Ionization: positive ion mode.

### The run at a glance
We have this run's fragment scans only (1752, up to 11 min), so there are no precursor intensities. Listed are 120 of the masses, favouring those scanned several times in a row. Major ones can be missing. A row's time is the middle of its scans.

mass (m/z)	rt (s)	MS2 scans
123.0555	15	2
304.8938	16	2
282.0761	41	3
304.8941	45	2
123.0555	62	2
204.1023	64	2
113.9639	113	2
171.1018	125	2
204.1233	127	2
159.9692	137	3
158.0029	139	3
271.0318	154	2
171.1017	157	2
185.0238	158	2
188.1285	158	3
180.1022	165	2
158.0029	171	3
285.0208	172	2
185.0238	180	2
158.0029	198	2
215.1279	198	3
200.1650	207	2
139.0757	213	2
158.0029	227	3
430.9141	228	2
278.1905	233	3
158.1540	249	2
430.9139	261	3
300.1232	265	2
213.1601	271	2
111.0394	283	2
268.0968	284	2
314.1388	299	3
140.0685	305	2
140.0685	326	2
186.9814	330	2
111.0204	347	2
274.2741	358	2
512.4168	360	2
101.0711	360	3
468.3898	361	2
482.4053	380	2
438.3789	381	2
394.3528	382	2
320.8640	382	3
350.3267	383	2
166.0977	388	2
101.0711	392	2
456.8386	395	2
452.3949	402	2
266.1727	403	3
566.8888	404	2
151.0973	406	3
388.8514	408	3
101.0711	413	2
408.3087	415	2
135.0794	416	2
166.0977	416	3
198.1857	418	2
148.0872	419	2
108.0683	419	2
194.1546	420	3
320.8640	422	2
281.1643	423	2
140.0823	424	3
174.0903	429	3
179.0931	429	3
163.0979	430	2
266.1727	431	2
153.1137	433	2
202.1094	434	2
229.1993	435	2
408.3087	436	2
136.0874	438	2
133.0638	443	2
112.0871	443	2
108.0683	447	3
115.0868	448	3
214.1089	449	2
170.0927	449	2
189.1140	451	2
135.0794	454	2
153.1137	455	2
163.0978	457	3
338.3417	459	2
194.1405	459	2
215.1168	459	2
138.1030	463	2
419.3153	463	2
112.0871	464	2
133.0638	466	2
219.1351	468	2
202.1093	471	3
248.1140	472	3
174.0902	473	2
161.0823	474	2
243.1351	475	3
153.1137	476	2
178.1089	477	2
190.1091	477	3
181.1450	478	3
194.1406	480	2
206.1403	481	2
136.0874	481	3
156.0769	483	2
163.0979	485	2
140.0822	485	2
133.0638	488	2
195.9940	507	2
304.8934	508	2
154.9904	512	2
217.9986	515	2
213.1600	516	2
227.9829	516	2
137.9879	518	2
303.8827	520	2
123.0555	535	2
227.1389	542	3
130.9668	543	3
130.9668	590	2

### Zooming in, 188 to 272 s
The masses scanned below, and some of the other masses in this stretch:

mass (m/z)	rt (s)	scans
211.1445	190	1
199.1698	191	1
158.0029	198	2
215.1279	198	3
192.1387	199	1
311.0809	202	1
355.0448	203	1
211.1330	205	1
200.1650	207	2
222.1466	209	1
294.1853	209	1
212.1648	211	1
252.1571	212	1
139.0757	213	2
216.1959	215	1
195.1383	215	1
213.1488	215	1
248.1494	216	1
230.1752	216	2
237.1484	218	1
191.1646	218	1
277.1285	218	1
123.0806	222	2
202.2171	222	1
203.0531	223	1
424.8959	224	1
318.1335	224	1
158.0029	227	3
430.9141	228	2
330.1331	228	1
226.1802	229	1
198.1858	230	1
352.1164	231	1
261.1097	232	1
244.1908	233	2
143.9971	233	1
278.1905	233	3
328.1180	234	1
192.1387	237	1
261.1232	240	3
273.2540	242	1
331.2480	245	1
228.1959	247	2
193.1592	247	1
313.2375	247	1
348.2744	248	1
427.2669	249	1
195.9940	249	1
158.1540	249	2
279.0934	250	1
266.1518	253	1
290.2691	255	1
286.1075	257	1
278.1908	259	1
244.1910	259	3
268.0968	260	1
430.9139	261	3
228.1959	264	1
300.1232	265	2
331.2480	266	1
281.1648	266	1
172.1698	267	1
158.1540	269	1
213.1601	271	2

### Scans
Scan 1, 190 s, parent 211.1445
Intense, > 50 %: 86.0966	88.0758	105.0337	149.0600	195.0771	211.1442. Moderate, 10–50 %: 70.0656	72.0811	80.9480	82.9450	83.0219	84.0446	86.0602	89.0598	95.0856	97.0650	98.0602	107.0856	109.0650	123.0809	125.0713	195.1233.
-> Tentative composition C11H19N2O2+. This scan alone may not settle the call. Confidence 0.69.
Fragment ions: 211.1442 C11H19N2O2+ precursor; 125.0713 C6H9N2O+ (loss of C5H10O); 123.0809 C8H11O+ (loss of C3H8N2O); 109.0650 C7H9O+; 107.0856 C8H11+; 105.0337 C7H5O+; 98.0602 C5H8NO+; 97.0650 C6H9O+; 95.0856 C7H11+; 88.0758 C4H10NO+; 86.0966 C5H12N+; 86.0602 C4H8NO+; 84.0446 C4H6NO+; 72.0811 C4H10N+; 70.0656 C4H8N+

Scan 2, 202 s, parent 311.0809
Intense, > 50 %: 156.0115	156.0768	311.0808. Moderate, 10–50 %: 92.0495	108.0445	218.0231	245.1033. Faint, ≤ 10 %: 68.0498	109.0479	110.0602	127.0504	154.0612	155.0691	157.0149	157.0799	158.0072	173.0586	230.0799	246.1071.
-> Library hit: Sulfadimethoxine; C12H14N4O4S; [M+H]+; COc1cc(NS(=O)(=O)c2ccc(N)cc2)nc(OC)n1. Alternative with the same formula: Sulfadoxine (COc1ncnc(NS(=O)(=O)c2ccc(N)cc2)c1OC). Class: Benzenoids / Benzene and substituted derivatives.
Fragment ions: 311.0808 C12H15N4O4S+ precursor; 245.1033 C12H13N4O2+ (loss of H2O2S); 218.0231 C6H8N3O4S+ (loss of C6H7N); 156.0768 C6H10N3O2+; 156.0115 C6H6NO2S+; 154.0612 C6H8N3O2+; 127.0504 C5H7N2O2+; 110.0602 C6H8NO+; 108.0445 C6H6NO+; 92.0495 C6H6N+

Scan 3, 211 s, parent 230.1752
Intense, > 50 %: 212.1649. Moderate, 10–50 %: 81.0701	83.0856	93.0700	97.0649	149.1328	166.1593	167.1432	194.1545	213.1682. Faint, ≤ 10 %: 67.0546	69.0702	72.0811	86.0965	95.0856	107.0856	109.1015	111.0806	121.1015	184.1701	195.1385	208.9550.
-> C12H24NO3+; most likely C12H23NO3 as [M+H]+. No structure assigned. Confidence 0.95. Likely class: Fatty Acyls.
Chance of each structure for C12H23NO3 [M+H]+: 0.21 12-amino-12-oxododecanoic acid, NC(=O)CCCCCCCCCCC(=O)O (in silico); 0.79 something else
Fragment ions: 212.1649 C12H22NO2+ (loss of H2O); 195.1385 C12H19O2+ (loss of H2O + NH3); 194.1545 C12H20NO+ (loss of 2 H2O); 184.1701 C11H22NO+ (loss of CH2O2); 167.1432 C11H19O+ (loss of CH5NO2); 166.1593 C11H20N+ (loss of CH2O2 + H2O); 149.1328 C11H17+; 121.1015 C9H13+; 111.0806 C7H11O+; 109.1015 C8H13+; 107.0856 C8H11+; 97.0649 C6H9O+; 95.0856 C7H11+; 93.0700 C7H9+; 86.0965 C5H12N+; 83.0856 C6H11+; 81.0701 C6H9+; 72.0811 C4H10N+; 69.0702 C5H9+; 67.0546 C5H7+

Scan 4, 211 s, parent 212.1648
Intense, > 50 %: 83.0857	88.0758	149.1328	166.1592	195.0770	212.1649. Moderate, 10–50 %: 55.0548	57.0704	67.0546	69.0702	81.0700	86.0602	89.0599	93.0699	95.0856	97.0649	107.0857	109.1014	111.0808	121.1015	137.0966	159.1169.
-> Composition C12H22NO2+; not identified further. Confidence 1.00.
Fragment ions: 212.1649 C12H22NO2+ precursor; 166.1592 C11H20N+ (loss of CH2O2); 159.1169 C12H15+ (loss of 2 H2O + NH3); 149.1328 C11H17+ (loss of CH5NO2); 137.0966 C9H13O+ (loss of C3H9NO); 121.1015 C9H13+ (loss of C3H9NO2); 111.0808 C7H11O+; 109.1014 C8H13+; 107.0857 C8H11+; 97.0649 C6H9O+; 95.0856 C7H11+; 93.0699 C7H9+; 88.0758 C4H10NO+; 86.0602 C4H8NO+; 83.0857 C6H11+; 81.0700 C6H9+; 69.0702 C5H9+; 67.0546 C5H7+; 57.0704 C4H9+; 55.0548 C4H7+

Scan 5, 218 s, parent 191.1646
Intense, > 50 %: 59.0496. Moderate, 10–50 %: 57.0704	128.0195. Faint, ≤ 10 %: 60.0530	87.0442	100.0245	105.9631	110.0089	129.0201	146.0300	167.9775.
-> C10H23O3+; most likely C10H22O3 as [M+H]+. No structure assigned. Confidence 0.92. Likely class: Organooxygen compounds.
Chance of each structure for C10H22O3 [M+H]+: 0.27 1-(1-butoxypropan-2-yloxy)propan-2-ol, CCCCOCC(C)OCC(C)O; 0.05 2-(2-butoxypropoxy)propan-1-ol, CCCCOC(C)COC(C)CO; 0.03 3-(3-butoxypropoxy)propan-1-ol, CCCCOCCCOCCCO (in silico); 0.03 1-(2-butoxypropoxy)propan-2-ol, CCCCOC(C)COCC(C)O; 0.62 something else
Fragment ions: 59.0496 C3H7O+; 57.0704 C4H9+

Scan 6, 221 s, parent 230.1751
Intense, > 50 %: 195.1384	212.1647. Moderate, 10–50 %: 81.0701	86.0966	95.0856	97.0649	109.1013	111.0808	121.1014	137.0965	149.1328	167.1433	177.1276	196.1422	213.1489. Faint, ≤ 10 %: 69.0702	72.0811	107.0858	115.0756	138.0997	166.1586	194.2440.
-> Composition C12H24NO3+; not identified further. Confidence 1.00.
Fragment ions: 213.1489 C12H21O3+ (loss of NH3); 212.1647 C12H22NO2+ (loss of H2O); 195.1384 C12H19O2+ (loss of H2O + NH3); 177.1276 C12H17O+ (loss of 2 H2O + NH3); 167.1433 C11H19O+ (loss of CH5NO2); 166.1586 C11H20N+ (loss of CH2O2 + H2O); 149.1328 C11H17+; 137.0965 C9H13O+; 121.1014 C9H13+; 115.0756 C6H11O2+; 111.0808 C7H11O+; 109.1013 C8H13+; 107.0858 C8H11+; 97.0649 C6H9O+; 95.0856 C7H11+; 81.0701 C6H9+; 69.0702 C5H9+

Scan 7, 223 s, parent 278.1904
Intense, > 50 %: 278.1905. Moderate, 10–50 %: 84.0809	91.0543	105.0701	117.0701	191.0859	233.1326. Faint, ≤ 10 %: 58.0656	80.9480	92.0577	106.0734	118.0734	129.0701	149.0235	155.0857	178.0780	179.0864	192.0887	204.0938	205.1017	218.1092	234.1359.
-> Composition C20H24N+; not identified further. Confidence 1.00. Likely class: Dibenzocycloheptenes.
Fragment ions: 278.1905 C20H24N+ precursor; 233.1326 C18H17+ (loss of C2H7N); 218.1092 C17H14+•; 205.1017 C16H13+ (loss of C4H11N); 191.0859 C15H11+ (loss of C5H13N); 179.0864 C14H11+ (loss of C6H13N); 155.0857 C12H11+; 129.0701 C10H9+; 117.0701 C9H9+; 105.0701 C8H9+; 91.0543 C7H7+; 84.0809 C5H10N+; 58.0656 C3H8N+

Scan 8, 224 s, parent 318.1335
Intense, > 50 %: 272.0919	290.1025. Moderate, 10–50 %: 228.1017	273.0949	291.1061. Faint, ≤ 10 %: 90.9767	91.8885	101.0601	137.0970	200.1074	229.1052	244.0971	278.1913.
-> C17H20NO5+; most likely C17H19NO5 as [M+H]+. No structure assigned. Confidence 0.87.
Fragment ions: 290.1025 C15H16NO5+ (loss of C2H4); 272.0919 C15H14NO4+ (loss of C2H6O); 244.0971 C14H14NO3+ (loss of C3H6O2); 228.1017 C14H14NO2+ (loss of C3H6O3)

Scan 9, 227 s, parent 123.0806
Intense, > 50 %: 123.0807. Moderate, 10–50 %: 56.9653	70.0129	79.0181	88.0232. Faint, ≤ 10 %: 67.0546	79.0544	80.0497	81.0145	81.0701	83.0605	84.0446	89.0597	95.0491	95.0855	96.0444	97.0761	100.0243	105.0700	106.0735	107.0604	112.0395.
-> C8H11O+; most likely C8H10O as [M+H]+. No structure assigned. Confidence 0.97.
Fragment ions: 123.0807 C8H11O+ precursor; 105.0700 C8H9+ (loss of H2O); 95.0855 C7H11+ (loss of CO); 95.0491 C6H7O+ (loss of C2H4); 81.0701 C6H9+ (loss of C2H2O); 79.0544 C6H7+ (loss of C2H4O); 79.0181 C5H3O+ (loss of C3H8); 67.0546 C5H7+ (loss of C3H4O)

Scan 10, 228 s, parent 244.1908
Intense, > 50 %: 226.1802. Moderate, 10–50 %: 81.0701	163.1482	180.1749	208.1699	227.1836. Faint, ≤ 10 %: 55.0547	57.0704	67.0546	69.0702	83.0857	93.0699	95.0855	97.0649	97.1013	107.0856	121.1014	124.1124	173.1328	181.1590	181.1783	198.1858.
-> C13H26NO3+; most likely C13H25NO3 as [M+H]+. No structure assigned. Confidence 0.98. Likely class: Fatty Acyls.
Chance of each structure for C13H25NO3 [M+H]+: 0.21 13-amino-13-oxotridecanoic acid, NC(=O)CCCCCCCCCCCC(=O)O (in silico); 0.79 something else
Fragment ions: 226.1802 C13H24NO2+ (loss of H2O); 208.1699 C13H22NO+ (loss of 2 H2O); 198.1858 C12H24NO+ (loss of CH2O2); 181.1590 C12H21O+ (loss of CH5NO2); 180.1749 C12H22N+ (loss of CH2O2 + H2O); 173.1328 C13H17+; 163.1482 C12H19+; 121.1014 C9H13+; 107.0856 C8H11+; 97.1013 C7H13+; 95.0855 C7H11+; 83.0857 C6H11+; 81.0701 C6H9+

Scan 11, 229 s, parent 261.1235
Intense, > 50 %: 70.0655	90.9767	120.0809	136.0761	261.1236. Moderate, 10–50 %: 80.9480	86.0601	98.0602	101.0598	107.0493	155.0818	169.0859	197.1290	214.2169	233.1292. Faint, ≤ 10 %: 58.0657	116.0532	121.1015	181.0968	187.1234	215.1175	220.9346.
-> Composition C14H17N2O3+; not identified further. Confidence 0.94.
Fragment ions: 261.1236 C14H17N2O3+ precursor; 233.1292 C13H17N2O2+ (loss of CO); 215.1175 C13H15N2O+ (loss of CH2O2); 187.1234 C12H15N2+ (loss of C2H2O3); 181.0968 C9H13N2O2+ (loss of C5H4O); 169.0859 C9H13O3+ (loss of C5H4N2); 155.0818 C7H11N2O2+; 136.0761 C8H10NO+; 121.1015 C9H13+; 120.0809 C8H10N+; 107.0493 C7H7O+; 101.0598 C5H9O2+; 98.0602 C5H8NO+; 86.0601 C4H8NO+; 70.0655 C4H8N+; 58.0657 C3H8N+

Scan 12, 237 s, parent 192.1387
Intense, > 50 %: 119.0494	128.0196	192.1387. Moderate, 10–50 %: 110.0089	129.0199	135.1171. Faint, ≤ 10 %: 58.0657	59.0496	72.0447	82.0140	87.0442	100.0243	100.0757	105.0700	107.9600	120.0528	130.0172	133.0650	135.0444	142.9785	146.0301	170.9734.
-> Composition C12H18NO+; not identified further. Confidence 1.00.
Fragment ions: 192.1387 C12H18NO+ precursor; 135.1171 C10H15+ (loss of C2H3NO); 133.0650 C9H9O+ (loss of C3H9N); 119.0494 C8H7O+ (loss of C4H11N); 59.0496 C3H7O+; 58.0657 C3H8N+

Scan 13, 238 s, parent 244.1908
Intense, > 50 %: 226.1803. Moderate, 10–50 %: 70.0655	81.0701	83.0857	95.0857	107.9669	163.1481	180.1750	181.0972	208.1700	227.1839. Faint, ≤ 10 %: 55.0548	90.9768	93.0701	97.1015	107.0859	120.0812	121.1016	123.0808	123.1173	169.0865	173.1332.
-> C13H26NO3+; most likely C13H25NO3 as [M+H]+. No structure assigned. Confidence 0.93. Likely class: Fatty Acyls.
Chance of each structure for C13H25NO3 [M+H]+: 0.13 13-amino-13-oxotridecanoic acid, NC(=O)CCCCCCCCCCCC(=O)O (in silico); 0.05 N-Undecanoylglycine, CCCCCCCCCCC(=O)NCC(=O)O; 0.82 something else
Fragment ions: 226.1803 C13H24NO2+ (loss of H2O); 208.1700 C13H22NO+ (loss of 2 H2O); 180.1750 C12H22N+ (loss of CH2O2 + H2O); 173.1332 C13H17+; 163.1481 C12H19+; 123.1173 C9H15+; 123.0808 C8H11O+; 121.1016 C9H13+; 120.0812 C8H10N+; 107.0859 C8H11+; 97.1015 C7H13+; 95.0857 C7H11+; 93.0701 C7H9+; 83.0857 C6H11+; 81.0701 C6H9+; 70.0655 C4H8N+; 55.0548 C4H7+

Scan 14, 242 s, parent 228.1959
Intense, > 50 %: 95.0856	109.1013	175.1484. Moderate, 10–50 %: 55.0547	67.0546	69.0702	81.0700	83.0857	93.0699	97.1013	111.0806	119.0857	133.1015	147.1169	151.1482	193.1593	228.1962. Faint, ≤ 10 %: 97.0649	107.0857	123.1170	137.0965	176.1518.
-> Composition C13H26NO2+; not identified further. Confidence 1.00.
Fragment ions: 228.1962 C13H26NO2+ precursor; 193.1593 C13H21O+ (loss of H2O + NH3); 175.1484 C13H19+ (loss of 2 H2O + NH3); 151.1482 C11H19+ (loss of C2H7NO2); 147.1169 C11H15+; 133.1015 C10H13+; 123.1170 C9H15+; 119.0857 C9H11+; 111.0806 C7H11O+; 109.1013 C8H13+; 107.0857 C8H11+; 97.1013 C7H13+; 97.0649 C6H9O+; 95.0856 C7H11+; 93.0699 C7H9+; 83.0857 C6H11+; 81.0700 C6H9+; 69.0702 C5H9+; 67.0546 C5H7+; 55.0547 C4H7+

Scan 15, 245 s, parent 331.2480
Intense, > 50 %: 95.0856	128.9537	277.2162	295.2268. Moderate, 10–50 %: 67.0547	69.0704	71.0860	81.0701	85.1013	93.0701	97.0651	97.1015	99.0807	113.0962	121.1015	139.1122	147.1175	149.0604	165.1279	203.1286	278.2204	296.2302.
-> Level 3: related to FA 18:1;O2, with +O (+15.9949 Da). 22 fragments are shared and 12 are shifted. So [M+H]+ of C18H34O5. Likely change: an extra oxygen (hydroxylated or oxidized form). Treat the relationship as a lead only.
Fragment ions: 295.2268 C18H31O3+ (loss of 2 H2O); 277.2162 C18H29O2+ (loss of 3 H2O); 203.1286 C10H19O4+; 165.1279 C11H17O+; 149.0604 C9H9O2+; 147.1175 C11H15+; 139.1122 C9H15O+; 121.1015 C9H13+; 113.0962 C7H13O+; 99.0807 C6H11O+; 97.1015 C7H13+; 97.0651 C6H9O+; 95.0856 C7H11+; 93.0701 C7H9+; 85.1013 C6H13+; 81.0701 C6H9+; 71.0860 C5H11+; 69.0704 C5H9+; 67.0547 C5H7+

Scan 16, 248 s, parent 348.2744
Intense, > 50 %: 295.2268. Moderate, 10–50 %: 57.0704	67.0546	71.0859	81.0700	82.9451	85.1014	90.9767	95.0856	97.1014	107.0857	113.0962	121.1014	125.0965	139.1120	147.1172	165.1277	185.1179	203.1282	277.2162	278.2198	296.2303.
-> Elutes with scan 15, and the two masses fit one molecule, C18H34O5, as [M+H]+ there and [M+NH4]+ here. A weak lead: FA 18:1;O3, C18H34O5, [M+NH4]+. Confidence 0.55.
Fragment ions: 295.2268 C18H31O3+ (loss of 2 H2O + NH3); 277.2162 C18H29O2+; 203.1282 C10H19O4+; 185.1179 C10H17O3+; 165.1277 C11H17O+; 147.1172 C11H15+; 139.1120 C9H15O+; 125.0965 C8H13O+; 121.1014 C9H13+; 113.0962 C7H13O+; 107.0857 C8H11+; 97.1014 C7H13+; 95.0856 C7H11+; 85.1014 C6H13+; 81.0700 C6H9+; 71.0859 C5H11+; 67.0546 C5H7+; 57.0704 C4H9+

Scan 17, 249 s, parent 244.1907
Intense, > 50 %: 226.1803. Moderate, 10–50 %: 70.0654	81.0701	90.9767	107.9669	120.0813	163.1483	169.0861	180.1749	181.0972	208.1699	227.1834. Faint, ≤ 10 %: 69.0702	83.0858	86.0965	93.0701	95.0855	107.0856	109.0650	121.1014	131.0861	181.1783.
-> C13H26NO3+; most likely C13H25NO3 as [M+H]+. No structure assigned. Confidence 0.92. Likely class: Fatty Acyls.
Chance of each structure for C13H25NO3 [M+H]+: 0.13 13-amino-13-oxotridecanoic acid, NC(=O)CCCCCCCCCCCC(=O)O (in silico); 0.05 N-Undecanoylglycine, CCCCCCCCCCC(=O)NCC(=O)O; 0.82 something else
Fragment ions: 226.1803 C13H24NO2+ (loss of H2O); 208.1699 C13H22NO+ (loss of 2 H2O); 180.1749 C12H22N+ (loss of CH2O2 + H2O); 163.1483 C12H19+; 131.0861 C10H11+; 121.1014 C9H13+; 120.0813 C8H10N+; 109.0650 C7H9O+; 107.0856 C8H11+; 95.0855 C7H11+; 93.0701 C7H9+; 86.0965 C5H12N+; 83.0858 C6H11+; 81.0701 C6H9+; 70.0654 C4H8N+; 69.0702 C5H9+

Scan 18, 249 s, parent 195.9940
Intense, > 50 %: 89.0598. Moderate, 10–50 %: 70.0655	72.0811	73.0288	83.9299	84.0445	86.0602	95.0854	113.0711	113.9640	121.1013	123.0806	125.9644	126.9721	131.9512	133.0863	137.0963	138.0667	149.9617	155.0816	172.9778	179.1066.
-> Unassigned.

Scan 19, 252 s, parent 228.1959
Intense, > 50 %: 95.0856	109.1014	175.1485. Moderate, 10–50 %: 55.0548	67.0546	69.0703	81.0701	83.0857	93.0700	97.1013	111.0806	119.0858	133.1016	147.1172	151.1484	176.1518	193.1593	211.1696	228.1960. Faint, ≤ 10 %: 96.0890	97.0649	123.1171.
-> Composition C13H26NO2+; not identified further. Confidence 1.00.
Fragment ions: 228.1960 C13H26NO2+ precursor; 211.1696 C13H23O2+ (loss of NH3); 193.1593 C13H21O+ (loss of H2O + NH3); 175.1485 C13H19+ (loss of 2 H2O + NH3); 151.1484 C11H19+ (loss of C2H7NO2); 147.1172 C11H15+; 133.1016 C10H13+; 123.1171 C9H15+; 119.0858 C9H11+; 111.0806 C7H11O+; 109.1014 C8H13+; 97.1013 C7H13+; 97.0649 C6H9O+; 95.0856 C7H11+; 93.0700 C7H9+; 83.0857 C6H11+; 81.0701 C6H9+; 69.0703 C5H9+; 67.0546 C5H7+; 55.0548 C4H7+

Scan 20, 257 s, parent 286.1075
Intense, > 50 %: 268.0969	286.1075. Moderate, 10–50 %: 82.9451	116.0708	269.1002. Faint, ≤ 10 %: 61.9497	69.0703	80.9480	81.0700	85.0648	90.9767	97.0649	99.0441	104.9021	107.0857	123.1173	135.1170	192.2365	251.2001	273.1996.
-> [M+H]+ of C16H15NO4, probably Coumarin 343, O=C(O)c1cc2cc3c4c(c2oc1=O)CCCN4CCC3. Confidence 0.72. Likely class: Coumarins and derivatives.
Chance of each structure for C16H15NO4 [M+H]+: 0.72 Coumarin 343, O=C(O)c1cc2cc3c4c(c2oc1=O)CCCN4CCC3; 0.28 something else
Fragment ions: 286.1075 C16H16NO4+ precursor; 268.0969 C16H14NO3+ (loss of H2O); 116.0708 C5H10NO2+; 107.0857 C8H11+; 99.0441 C5H7O2+; 97.0649 C6H9O+; 85.0648 C5H9O+; 81.0700 C6H9+; 69.0703 C5H9+

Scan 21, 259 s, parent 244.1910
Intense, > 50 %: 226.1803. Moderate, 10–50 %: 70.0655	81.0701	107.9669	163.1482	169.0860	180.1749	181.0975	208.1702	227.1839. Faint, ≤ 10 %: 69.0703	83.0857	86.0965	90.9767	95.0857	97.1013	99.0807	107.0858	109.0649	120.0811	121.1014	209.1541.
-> C13H26NO3+; most likely C13H25NO3 as [M+H]+. No structure assigned. Confidence 0.92. Likely class: Fatty Acyls.
Chance of each structure for C13H25NO3 [M+H]+: 0.13 13-amino-13-oxotridecanoic acid, NC(=O)CCCCCCCCCCCC(=O)O (in silico); 0.05 N-Undecanoylglycine, CCCCCCCCCCC(=O)NCC(=O)O; 0.82 something else
Fragment ions: 226.1803 C13H24NO2+ (loss of H2O); 209.1541 C13H21O2+ (loss of H2O + NH3); 208.1702 C13H22NO+ (loss of 2 H2O); 180.1749 C12H22N+ (loss of CH2O2 + H2O); 163.1482 C12H19+; 121.1014 C9H13+; 120.0811 C8H10N+; 109.0649 C7H9O+; 107.0858 C8H11+; 99.0807 C6H11O+; 97.1013 C7H13+; 95.0857 C7H11+; 86.0965 C5H12N+; 83.0857 C6H11+; 81.0701 C6H9+; 70.0655 C4H8N+; 69.0703 C5H9+

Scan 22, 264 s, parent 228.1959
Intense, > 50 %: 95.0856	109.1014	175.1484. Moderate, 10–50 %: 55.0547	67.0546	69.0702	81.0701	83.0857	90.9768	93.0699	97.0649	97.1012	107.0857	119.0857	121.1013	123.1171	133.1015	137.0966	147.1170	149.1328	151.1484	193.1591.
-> Composition C13H26NO2+; not identified further. Confidence 1.00.
Fragment ions: 193.1591 C13H21O+ (loss of H2O + NH3); 175.1484 C13H19+ (loss of 2 H2O + NH3); 151.1484 C11H19+ (loss of C2H7NO2); 149.1328 C11H17+; 147.1170 C11H15+; 133.1015 C10H13+; 123.1171 C9H15+; 121.1013 C9H13+; 119.0857 C9H11+; 109.1014 C8H13+; 107.0857 C8H11+; 97.1012 C7H13+; 97.0649 C6H9O+; 95.0856 C7H11+; 93.0699 C7H9+; 83.0857 C6H11+; 81.0701 C6H9+; 69.0702 C5H9+; 67.0546 C5H7+; 55.0547 C4H7+

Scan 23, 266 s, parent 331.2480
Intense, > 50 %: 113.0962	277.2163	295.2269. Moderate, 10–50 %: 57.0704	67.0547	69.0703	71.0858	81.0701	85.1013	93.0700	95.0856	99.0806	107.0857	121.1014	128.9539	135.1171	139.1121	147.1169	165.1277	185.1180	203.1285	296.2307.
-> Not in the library, but it fragments like FA 18:1;O2 offset by +15.9949 = +O. (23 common, 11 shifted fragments) That gives C18H34O5 ([M+H]+). Suggests an extra oxygen (hydroxylated or oxidized form). The scaffold is a hypothesis.
Fragment ions: 295.2269 C18H31O3+ (loss of 2 H2O); 277.2163 C18H29O2+ (loss of 3 H2O); 203.1285 C10H19O4+; 165.1277 C11H17O+; 147.1169 C11H15+; 139.1121 C9H15O+; 135.1171 C10H15+; 121.1014 C9H13+; 113.0962 C7H13O+; 107.0857 C8H11+; 99.0806 C6H11O+; 95.0856 C7H11+; 93.0700 C7H9+; 85.1013 C6H13+; 81.0701 C6H9+; 71.0858 C5H11+; 69.0703 C5H9+; 67.0547 C5H7+; 57.0704 C4H9+

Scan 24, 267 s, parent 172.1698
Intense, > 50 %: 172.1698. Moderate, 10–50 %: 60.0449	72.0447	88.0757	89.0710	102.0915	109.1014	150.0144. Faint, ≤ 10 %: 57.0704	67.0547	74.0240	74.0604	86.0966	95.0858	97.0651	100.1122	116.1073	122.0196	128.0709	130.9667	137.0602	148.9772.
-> C10H22NO+; most likely C10H21NO as [M+H]+. No structure assigned. Confidence 0.93.
Fragment ions: 172.1698 C10H22NO+ precursor; 116.1073 C6H14NO+ (loss of C4H8); 109.1014 C8H13+; 102.0915 C5H12NO+ (loss of C5H10); 100.1122 C6H14N+ (loss of C4H8O); 95.0858 C7H11+; 88.0757 C4H10NO+ (loss of C6H12); 86.0966 C5H12N+ (loss of C5H10O); 74.0604 C3H8NO+ (loss of C7H14); 72.0447 C3H6NO+; 67.0547 C5H7+; 60.0449 C2H6NO+; 57.0704 C4H9+

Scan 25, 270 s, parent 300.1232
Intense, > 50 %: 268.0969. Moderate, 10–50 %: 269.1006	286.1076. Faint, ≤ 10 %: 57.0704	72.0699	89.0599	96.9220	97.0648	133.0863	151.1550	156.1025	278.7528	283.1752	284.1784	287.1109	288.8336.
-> C17H18NO4+; most likely C17H17NO4 as [M+H]+. No structure assigned. Confidence 0.94.
Chance of each structure for C17H17NO4 [M+H]+: 0.20 COC(=O)c1cc2cc3c4c(c2oc1=O)CCCN4CCC3 (in silico); 0.80 something else
Fragment ions: 286.1076 C16H16NO4+ (loss of CH2); 268.0969 C16H14NO3+ (loss of CH4O)

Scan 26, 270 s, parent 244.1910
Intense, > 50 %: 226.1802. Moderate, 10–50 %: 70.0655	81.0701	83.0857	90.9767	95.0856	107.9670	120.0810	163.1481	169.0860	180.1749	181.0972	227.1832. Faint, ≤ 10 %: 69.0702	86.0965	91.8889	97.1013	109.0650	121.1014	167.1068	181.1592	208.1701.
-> C13H26NO3+; most likely C13H25NO3 as [M+H]+. No structure assigned. Confidence 0.92. Likely class: Fatty Acyls.
Chance of each structure for C13H25NO3 [M+H]+: 0.13 13-amino-13-oxotridecanoic acid, NC(=O)CCCCCCCCCCCC(=O)O (in silico); 0.05 N-Undecanoylglycine, CCCCCCCCCCC(=O)NCC(=O)O; 0.82 something else
Fragment ions: 226.1802 C13H24NO2+ (loss of H2O); 208.1701 C13H22NO+ (loss of 2 H2O); 181.1592 C12H21O+ (loss of CH5NO2); 180.1749 C12H22N+ (loss of CH2O2 + H2O); 167.1068 C10H15O2+; 163.1481 C12H19+; 121.1014 C9H13+; 120.0810 C8H10N+; 109.0650 C7H9O+; 97.1013 C7H13+; 95.0856 C7H11+; 86.0965 C5H12N+; 83.0857 C6H11+; 81.0701 C6H9+; 70.0655 C4H8N+; 69.0702 C5H9+

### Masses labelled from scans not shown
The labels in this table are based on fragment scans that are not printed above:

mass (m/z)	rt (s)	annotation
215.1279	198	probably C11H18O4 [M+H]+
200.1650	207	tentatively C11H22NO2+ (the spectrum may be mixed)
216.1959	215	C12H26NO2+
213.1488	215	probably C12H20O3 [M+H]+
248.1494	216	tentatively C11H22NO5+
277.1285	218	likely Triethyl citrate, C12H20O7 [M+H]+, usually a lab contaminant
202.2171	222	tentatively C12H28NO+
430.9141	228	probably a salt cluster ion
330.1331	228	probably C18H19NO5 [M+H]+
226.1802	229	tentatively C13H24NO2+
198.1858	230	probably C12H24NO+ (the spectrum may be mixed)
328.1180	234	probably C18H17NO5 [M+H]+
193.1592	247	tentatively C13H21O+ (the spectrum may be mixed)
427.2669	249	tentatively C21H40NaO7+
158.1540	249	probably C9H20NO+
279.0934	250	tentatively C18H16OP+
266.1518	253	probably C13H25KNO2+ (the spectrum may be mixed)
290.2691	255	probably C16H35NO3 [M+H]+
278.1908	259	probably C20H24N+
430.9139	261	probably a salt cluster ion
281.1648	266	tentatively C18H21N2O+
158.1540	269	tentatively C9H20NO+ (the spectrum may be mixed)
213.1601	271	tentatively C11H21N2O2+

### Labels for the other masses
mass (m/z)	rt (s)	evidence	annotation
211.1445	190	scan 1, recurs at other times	tentatively C11H19N2O2+ (perhaps background, or a peak's tail)
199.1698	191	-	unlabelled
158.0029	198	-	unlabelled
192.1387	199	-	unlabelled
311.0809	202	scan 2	putatively Sulfadimethoxine or an isomer, C12H14N4O4S [M+H]+, often an added standard
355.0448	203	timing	probably [M+2Na-H]+ of the molecule that gives 311.0809 (putatively Sulfadimethoxine or an isomer), often an added standard
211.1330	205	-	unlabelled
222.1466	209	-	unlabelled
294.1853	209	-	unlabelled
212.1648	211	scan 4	C12H22NO2+
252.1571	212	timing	probably [M+Na]+ of the molecule that gives 230.1752 (C12H23NO3)
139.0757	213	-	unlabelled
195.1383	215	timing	probably [M+H-H2O]+ of the molecule that gives 213.1488 (C12H20O3)
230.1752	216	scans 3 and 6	probably C12H23NO3 [M+H]+
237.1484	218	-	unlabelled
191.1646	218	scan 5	probably C10H22O3 [M+H]+
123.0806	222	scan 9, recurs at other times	probably C8H10O [M+H]+ (perhaps background, or a peak's tail)
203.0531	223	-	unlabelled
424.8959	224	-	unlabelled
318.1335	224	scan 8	probably C17H19NO5 [M+H]+
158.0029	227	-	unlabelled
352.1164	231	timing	probably [M+Na]+ of the molecule that gives 330.1331 (C18H19NO5)
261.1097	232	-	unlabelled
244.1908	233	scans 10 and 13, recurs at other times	probably C13H25NO3 [M+H]+ (perhaps background, or a peak's tail)
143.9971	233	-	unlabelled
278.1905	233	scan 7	C20H24N+
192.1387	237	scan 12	C12H18NO+
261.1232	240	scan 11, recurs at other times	C14H17N2O3+ (perhaps background, or a peak's tail)
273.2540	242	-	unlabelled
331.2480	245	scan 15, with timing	probably [M+H]+ of the molecule that gives 348.2744 (tentatively FA 18:1;O3)
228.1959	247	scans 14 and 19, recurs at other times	C13H26NO2+ (perhaps background, or a peak's tail)
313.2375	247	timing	probably [M+H-H2O]+ of the molecule that gives 348.2744 (tentatively FA 18:1;O3)
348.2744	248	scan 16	tentatively FA 18:1;O3, C18H34O5 [M+NH4]+
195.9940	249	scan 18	unlabelled
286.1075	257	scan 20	likely Coumarin 343, C16H15NO4 [M+H]+, usually a lab contaminant
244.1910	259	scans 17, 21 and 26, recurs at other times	probably C13H25NO3 [M+H]+ (perhaps background, or a peak's tail)
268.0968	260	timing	probably [M+H-H2O]+ of the molecule that gives 286.1075 (likely Coumarin 343), usually a lab contaminant
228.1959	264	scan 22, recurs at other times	C13H26NO2+ (perhaps background, or a peak's tail)
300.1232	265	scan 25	probably C17H17NO4 [M+H]+
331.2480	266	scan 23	probably C18H34O5 [M+H]+
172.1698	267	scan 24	probably C10H21NO [M+H]+

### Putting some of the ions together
- At 202 s, 2 masses probably come from one molecule, putatively Sulfadimethoxine or an isomer (C12H14N4O4S), often an added standard: 311.0809 [M+H]+ and 355.0448 [M+2Na-H]+.
- At 215 s, 2 masses probably come from one molecule, C12H20O3: 213.1488 [M+H]+ and 195.1383 [M+H-H2O]+.
- At 216 s, 2 masses probably come from one molecule, C12H23NO3: 230.1752 [M+H]+ and 252.1571 [M+Na]+.
- At 228 s, 2 masses probably come from one molecule, C18H19NO5: 330.1331 [M+H]+ and 352.1164 [M+Na]+.
- At 248 s, 3 masses probably come from one molecule, tentatively FA 18:1;O3 (C18H34O5): 348.2744 [M+NH4]+, 331.2480 [M+H]+ and 313.2375 [M+H-H2O]+.
- At 257 s, 2 masses probably come from one molecule, likely Coumarin 343 (C16H15NO4), usually a lab contaminant: 286.1075 [M+H]+ and 268.0968 [M+H-H2O]+.